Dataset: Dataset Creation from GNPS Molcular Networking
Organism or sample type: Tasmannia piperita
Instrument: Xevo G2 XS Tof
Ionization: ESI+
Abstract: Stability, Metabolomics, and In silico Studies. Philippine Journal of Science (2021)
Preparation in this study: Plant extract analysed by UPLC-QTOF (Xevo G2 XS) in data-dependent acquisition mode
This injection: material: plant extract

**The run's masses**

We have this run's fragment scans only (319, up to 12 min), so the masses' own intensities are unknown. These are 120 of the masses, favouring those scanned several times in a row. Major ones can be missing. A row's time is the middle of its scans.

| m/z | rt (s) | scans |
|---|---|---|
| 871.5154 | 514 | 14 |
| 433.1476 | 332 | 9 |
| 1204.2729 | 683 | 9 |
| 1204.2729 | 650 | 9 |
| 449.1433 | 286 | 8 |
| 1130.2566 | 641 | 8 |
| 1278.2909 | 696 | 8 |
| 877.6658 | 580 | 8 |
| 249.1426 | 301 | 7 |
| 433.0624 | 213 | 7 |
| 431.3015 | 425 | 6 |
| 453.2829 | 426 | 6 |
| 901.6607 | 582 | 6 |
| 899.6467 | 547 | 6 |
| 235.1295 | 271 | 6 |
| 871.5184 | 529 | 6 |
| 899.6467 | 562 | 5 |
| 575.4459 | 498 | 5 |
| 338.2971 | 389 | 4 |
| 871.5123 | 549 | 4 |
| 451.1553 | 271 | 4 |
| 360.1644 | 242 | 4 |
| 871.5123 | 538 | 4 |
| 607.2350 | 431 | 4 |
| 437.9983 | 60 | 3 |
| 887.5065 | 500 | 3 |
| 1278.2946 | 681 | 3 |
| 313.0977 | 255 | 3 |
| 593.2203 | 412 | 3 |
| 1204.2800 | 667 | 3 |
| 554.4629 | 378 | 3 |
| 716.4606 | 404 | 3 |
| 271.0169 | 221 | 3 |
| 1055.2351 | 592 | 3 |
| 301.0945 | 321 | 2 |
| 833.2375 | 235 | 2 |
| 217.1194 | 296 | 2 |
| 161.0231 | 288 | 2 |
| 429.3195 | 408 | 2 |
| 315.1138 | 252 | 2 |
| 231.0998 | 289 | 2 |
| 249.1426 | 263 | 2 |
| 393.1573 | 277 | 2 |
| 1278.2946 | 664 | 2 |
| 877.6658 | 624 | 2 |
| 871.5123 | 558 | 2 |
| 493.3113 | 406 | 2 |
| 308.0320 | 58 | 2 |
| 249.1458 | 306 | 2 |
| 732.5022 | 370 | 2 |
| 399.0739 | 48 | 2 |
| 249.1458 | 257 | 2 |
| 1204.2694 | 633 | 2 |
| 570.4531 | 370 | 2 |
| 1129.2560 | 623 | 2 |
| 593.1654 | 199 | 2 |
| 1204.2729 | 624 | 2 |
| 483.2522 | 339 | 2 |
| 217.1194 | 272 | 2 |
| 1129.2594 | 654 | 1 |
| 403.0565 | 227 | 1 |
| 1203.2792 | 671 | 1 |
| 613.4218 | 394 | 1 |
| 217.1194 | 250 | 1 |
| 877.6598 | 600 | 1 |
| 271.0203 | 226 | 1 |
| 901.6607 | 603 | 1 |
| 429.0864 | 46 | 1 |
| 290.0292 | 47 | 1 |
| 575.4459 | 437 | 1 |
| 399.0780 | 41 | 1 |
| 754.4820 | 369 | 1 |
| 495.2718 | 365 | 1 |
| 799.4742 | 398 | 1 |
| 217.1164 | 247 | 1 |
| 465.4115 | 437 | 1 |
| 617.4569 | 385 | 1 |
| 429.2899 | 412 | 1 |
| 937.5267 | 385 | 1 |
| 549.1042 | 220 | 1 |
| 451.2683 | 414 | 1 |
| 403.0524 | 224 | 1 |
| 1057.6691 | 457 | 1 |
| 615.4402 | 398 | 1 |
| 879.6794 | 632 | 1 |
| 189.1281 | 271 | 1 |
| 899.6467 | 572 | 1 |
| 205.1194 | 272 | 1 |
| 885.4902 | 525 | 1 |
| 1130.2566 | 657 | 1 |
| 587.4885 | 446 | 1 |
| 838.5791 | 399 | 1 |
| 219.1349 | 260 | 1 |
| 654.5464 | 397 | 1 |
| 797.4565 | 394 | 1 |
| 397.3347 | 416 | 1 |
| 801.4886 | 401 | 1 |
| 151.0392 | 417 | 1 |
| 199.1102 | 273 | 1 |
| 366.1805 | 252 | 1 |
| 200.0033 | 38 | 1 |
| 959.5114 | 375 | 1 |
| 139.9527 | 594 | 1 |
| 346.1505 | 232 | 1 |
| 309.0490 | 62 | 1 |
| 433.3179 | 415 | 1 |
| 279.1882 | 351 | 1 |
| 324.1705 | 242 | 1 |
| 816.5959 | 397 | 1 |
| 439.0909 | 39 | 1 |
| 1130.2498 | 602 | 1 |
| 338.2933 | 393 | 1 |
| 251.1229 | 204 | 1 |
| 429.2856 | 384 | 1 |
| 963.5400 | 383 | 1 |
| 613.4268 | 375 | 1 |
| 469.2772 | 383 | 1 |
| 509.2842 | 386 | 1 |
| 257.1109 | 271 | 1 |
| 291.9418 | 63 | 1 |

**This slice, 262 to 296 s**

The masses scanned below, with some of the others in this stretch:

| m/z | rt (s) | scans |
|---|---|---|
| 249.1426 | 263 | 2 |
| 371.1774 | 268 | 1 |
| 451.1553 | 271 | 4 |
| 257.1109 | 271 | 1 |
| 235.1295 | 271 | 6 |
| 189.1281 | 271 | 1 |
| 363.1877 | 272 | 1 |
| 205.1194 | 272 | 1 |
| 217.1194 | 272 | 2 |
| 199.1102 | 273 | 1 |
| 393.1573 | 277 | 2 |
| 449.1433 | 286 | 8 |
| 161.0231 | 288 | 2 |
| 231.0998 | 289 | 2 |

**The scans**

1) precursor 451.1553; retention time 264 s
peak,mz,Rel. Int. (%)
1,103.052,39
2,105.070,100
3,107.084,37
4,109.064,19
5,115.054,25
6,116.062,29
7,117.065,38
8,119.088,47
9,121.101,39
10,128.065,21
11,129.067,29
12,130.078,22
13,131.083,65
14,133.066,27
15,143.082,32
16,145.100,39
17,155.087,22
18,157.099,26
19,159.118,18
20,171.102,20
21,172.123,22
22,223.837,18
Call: Fragments with one fitting formula: 121.101 C9H13+, 117.065 C4H9N2O2+, 115.054 C9H7+, 105.070 C8H9+. No confident formula. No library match.

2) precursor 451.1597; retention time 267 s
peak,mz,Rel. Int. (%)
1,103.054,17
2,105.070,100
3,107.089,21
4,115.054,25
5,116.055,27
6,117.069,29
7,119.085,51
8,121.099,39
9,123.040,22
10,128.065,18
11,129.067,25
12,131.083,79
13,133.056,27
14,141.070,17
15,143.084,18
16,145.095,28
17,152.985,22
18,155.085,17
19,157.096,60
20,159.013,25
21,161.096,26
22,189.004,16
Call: Fragments with one fitting formula: 141.070 C11H9+, 119.085 C9H11+, 115.054 C9H7+, 105.070 C8H9+. No confident formula. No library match.

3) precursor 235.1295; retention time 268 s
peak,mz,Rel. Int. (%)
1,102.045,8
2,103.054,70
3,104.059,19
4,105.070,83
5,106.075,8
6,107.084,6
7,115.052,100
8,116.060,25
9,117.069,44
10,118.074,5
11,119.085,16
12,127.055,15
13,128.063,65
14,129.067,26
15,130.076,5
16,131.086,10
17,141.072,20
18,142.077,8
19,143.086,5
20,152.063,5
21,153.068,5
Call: No confident formula. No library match.

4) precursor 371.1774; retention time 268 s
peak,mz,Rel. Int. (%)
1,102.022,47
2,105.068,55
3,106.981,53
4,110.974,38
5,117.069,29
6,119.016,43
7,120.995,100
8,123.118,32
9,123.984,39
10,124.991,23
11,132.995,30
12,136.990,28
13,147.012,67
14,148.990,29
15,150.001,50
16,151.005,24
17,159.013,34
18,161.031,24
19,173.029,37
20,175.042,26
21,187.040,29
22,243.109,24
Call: Fragments with one fitting formula: 123.118 C9H15+. No confident formula. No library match.

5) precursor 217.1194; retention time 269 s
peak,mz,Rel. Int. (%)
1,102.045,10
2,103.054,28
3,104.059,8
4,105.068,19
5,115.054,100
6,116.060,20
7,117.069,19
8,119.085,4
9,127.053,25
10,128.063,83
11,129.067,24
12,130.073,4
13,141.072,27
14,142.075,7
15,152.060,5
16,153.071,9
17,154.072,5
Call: Best ion formula, uncertain: C12H18NaO2+.

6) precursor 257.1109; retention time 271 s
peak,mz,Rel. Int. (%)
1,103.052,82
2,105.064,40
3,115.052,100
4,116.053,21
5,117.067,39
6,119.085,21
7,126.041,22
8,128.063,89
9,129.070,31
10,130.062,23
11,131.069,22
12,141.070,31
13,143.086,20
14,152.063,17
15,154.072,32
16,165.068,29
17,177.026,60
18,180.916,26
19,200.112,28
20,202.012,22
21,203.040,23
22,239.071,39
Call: Fragments with one fitting formula: 143.086 C11H11+, 141.070 C11H9+, 119.085 C9H11+. No confident formula. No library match.

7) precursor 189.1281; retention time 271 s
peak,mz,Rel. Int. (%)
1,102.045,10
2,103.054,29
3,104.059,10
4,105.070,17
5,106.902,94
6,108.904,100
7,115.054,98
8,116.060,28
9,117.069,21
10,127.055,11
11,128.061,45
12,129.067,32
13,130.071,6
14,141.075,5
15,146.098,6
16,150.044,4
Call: Fragments with one fitting formula: 146.098 C10H12N+, 115.054 C9H7+, 105.070 C8H9+. No confident formula. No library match.

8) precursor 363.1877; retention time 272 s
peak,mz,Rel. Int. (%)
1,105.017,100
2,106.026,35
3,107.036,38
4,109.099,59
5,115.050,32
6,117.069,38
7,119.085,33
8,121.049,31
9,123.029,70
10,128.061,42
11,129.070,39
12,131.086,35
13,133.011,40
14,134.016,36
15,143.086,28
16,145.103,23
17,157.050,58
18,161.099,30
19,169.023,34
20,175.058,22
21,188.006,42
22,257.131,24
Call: Fragments with one fitting formula: 169.023 C6H5N2O4+, 143.086 C11H11+, 131.086 C10H11+, 119.085 C9H11+, 105.017 C3H5O4+. No confident formula. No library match.

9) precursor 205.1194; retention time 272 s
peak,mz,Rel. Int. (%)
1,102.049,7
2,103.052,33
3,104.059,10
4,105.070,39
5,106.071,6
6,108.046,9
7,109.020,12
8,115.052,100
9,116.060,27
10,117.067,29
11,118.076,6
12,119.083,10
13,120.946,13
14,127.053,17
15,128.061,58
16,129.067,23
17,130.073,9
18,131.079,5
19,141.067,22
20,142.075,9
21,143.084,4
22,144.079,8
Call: Best ion formula, uncertain: C11H18NaO2+. Confidence 0.58.
Assigned peaks:
m/z 105.070 C8H9+

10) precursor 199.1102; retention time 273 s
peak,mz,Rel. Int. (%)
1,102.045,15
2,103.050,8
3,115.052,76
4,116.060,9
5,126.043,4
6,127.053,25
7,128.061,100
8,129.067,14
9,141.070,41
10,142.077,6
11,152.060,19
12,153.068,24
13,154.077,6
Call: Mass differences fit C2H6O to 153.068. Fragments with one fitting formula: 141.070 C11H9+. No confident formula. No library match.

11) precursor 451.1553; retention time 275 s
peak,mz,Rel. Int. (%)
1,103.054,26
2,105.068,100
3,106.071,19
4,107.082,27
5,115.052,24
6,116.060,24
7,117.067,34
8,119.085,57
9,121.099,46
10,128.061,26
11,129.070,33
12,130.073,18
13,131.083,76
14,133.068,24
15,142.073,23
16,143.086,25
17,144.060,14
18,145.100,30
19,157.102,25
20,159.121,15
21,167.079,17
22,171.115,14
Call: Fragments with one fitting formula: 157.102 C12H13+, 143.086 C11H11+, 119.085 C9H11+. No confident formula. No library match.

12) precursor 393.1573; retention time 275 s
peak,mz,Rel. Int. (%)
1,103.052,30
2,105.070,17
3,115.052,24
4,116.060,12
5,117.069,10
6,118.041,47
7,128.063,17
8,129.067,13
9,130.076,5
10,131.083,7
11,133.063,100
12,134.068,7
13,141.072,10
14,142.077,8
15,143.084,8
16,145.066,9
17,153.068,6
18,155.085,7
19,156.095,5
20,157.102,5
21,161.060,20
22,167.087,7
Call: Fragments with one fitting formula: 157.102 C12H13+, 105.070 C8H9+. No confident formula. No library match.

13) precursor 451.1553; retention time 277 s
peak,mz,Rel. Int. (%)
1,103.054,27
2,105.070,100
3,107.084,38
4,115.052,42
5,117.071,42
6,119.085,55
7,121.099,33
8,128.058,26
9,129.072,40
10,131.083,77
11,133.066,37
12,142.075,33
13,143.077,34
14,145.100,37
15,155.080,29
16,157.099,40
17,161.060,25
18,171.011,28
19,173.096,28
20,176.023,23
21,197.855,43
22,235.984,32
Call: Fragments with one fitting formula: 119.085 C9H11+, 105.070 C8H9+. No confident formula. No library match.

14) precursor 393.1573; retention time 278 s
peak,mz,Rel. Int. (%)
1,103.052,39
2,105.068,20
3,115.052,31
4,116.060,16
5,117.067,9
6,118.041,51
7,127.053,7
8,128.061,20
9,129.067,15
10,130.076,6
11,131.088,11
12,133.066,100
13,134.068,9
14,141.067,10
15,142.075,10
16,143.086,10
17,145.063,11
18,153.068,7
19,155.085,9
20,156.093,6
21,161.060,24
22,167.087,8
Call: Fragments with one fitting formula: 143.086 C11H11+. No confident formula. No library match.

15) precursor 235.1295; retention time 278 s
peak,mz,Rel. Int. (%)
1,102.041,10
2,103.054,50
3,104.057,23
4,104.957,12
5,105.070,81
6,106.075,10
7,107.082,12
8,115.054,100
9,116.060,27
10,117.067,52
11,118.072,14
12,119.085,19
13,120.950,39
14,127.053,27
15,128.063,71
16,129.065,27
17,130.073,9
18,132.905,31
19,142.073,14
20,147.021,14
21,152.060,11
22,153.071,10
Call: No confident formula. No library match.

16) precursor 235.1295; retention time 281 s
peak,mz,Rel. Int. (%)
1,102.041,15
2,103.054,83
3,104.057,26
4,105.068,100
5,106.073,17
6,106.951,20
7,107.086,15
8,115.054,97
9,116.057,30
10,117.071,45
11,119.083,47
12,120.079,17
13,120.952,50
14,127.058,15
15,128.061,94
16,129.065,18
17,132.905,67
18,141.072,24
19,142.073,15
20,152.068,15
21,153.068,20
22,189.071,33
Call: Best ion formula, uncertain: C12H20NaO3+. Confidence 0.60.
Assigned peaks:
m/z 103.054 C8H7+
m/z 107.086 C8H11+
m/z 115.054 C9H7+
m/z 117.071 C9H9+

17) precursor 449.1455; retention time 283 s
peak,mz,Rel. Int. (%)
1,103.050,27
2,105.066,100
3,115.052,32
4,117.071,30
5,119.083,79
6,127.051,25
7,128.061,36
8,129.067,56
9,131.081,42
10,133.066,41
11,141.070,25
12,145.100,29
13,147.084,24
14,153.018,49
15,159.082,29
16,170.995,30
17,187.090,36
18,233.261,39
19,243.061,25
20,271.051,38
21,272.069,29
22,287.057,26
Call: Fragments with one fitting formula: 141.070 C11H9+, 103.050 C3H7N2O2+. No confident formula. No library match.

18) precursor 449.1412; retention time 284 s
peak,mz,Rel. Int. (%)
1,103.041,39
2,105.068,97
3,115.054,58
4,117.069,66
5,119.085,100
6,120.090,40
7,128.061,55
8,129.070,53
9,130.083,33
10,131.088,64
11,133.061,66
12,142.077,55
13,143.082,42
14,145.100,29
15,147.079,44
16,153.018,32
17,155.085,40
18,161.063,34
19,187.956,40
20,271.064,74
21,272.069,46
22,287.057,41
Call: Best ion formula, uncertain: C22H25O10+.

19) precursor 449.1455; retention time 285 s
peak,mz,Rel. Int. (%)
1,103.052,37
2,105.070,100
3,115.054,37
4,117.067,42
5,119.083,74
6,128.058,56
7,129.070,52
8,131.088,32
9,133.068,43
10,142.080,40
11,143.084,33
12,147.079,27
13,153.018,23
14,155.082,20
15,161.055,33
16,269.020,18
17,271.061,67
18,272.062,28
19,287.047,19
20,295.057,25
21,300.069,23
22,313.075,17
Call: Fragments with one fitting formula: 115.054 C9H7+, 105.070 C8H9+. No confident formula. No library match.

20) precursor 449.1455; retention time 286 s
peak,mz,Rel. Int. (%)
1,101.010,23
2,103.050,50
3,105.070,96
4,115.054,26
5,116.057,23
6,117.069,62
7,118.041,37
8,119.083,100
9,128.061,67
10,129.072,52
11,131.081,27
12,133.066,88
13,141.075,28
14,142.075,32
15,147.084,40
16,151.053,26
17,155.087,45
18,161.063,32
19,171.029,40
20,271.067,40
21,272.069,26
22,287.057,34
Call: Fragments with one fitting formula: 115.054 C9H7+, 105.070 C8H9+, 103.050 C3H7N2O2+. No confident formula. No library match.

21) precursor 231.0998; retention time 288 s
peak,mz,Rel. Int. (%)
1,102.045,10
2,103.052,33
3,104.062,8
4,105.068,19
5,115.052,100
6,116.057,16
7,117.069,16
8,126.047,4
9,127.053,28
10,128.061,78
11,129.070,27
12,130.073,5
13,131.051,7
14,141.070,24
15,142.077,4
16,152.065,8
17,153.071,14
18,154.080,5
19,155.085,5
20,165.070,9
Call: Composition C14H15O3+; not identified further.

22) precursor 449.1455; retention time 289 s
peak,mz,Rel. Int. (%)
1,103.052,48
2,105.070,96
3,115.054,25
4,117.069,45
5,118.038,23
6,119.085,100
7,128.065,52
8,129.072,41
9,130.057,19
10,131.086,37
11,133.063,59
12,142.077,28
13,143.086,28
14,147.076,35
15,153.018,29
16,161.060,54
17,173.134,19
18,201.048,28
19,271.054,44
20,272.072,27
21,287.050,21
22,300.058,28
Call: Fragments with one fitting formula: 173.134 C13H17+, 143.086 C11H11+, 131.086 C10H11+, 119.085 C9H11+, 115.054 C9H7+, 105.070 C8H9+. No confident formula. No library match.

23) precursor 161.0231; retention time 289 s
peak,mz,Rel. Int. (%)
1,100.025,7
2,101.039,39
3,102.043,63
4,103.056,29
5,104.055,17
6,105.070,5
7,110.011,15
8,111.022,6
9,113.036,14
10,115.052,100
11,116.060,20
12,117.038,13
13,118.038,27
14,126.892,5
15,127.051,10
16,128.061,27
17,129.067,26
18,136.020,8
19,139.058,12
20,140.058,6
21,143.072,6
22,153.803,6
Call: Fragments with one fitting formula: 101.039 C8H5+. No confident formula. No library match.

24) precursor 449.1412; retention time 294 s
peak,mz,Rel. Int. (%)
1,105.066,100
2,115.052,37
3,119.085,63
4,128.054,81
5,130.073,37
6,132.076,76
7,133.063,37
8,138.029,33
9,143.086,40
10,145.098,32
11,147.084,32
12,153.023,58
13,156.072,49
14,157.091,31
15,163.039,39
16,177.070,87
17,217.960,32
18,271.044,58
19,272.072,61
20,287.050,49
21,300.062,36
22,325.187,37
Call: Fragments with one fitting formula: 143.086 C11H11+, 119.085 C9H11+. No confident formula. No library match.

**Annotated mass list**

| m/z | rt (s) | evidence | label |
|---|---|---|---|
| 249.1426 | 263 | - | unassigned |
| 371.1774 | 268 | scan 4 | unassigned |
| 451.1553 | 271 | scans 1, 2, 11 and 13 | unassigned |
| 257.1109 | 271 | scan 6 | unassigned |
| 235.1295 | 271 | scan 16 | tentatively C12H20NaO3+ |
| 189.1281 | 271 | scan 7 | unassigned |
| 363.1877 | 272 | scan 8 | unassigned |
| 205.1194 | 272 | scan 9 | tentatively C11H18NaO2+ |
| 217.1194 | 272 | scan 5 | tentatively C12H18NaO2+ |
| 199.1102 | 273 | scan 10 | unassigned |
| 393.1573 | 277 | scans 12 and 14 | unassigned |
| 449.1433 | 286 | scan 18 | tentatively C22H25O10+ |
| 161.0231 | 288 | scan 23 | unassigned |
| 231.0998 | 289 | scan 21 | probably C14H15O3+ |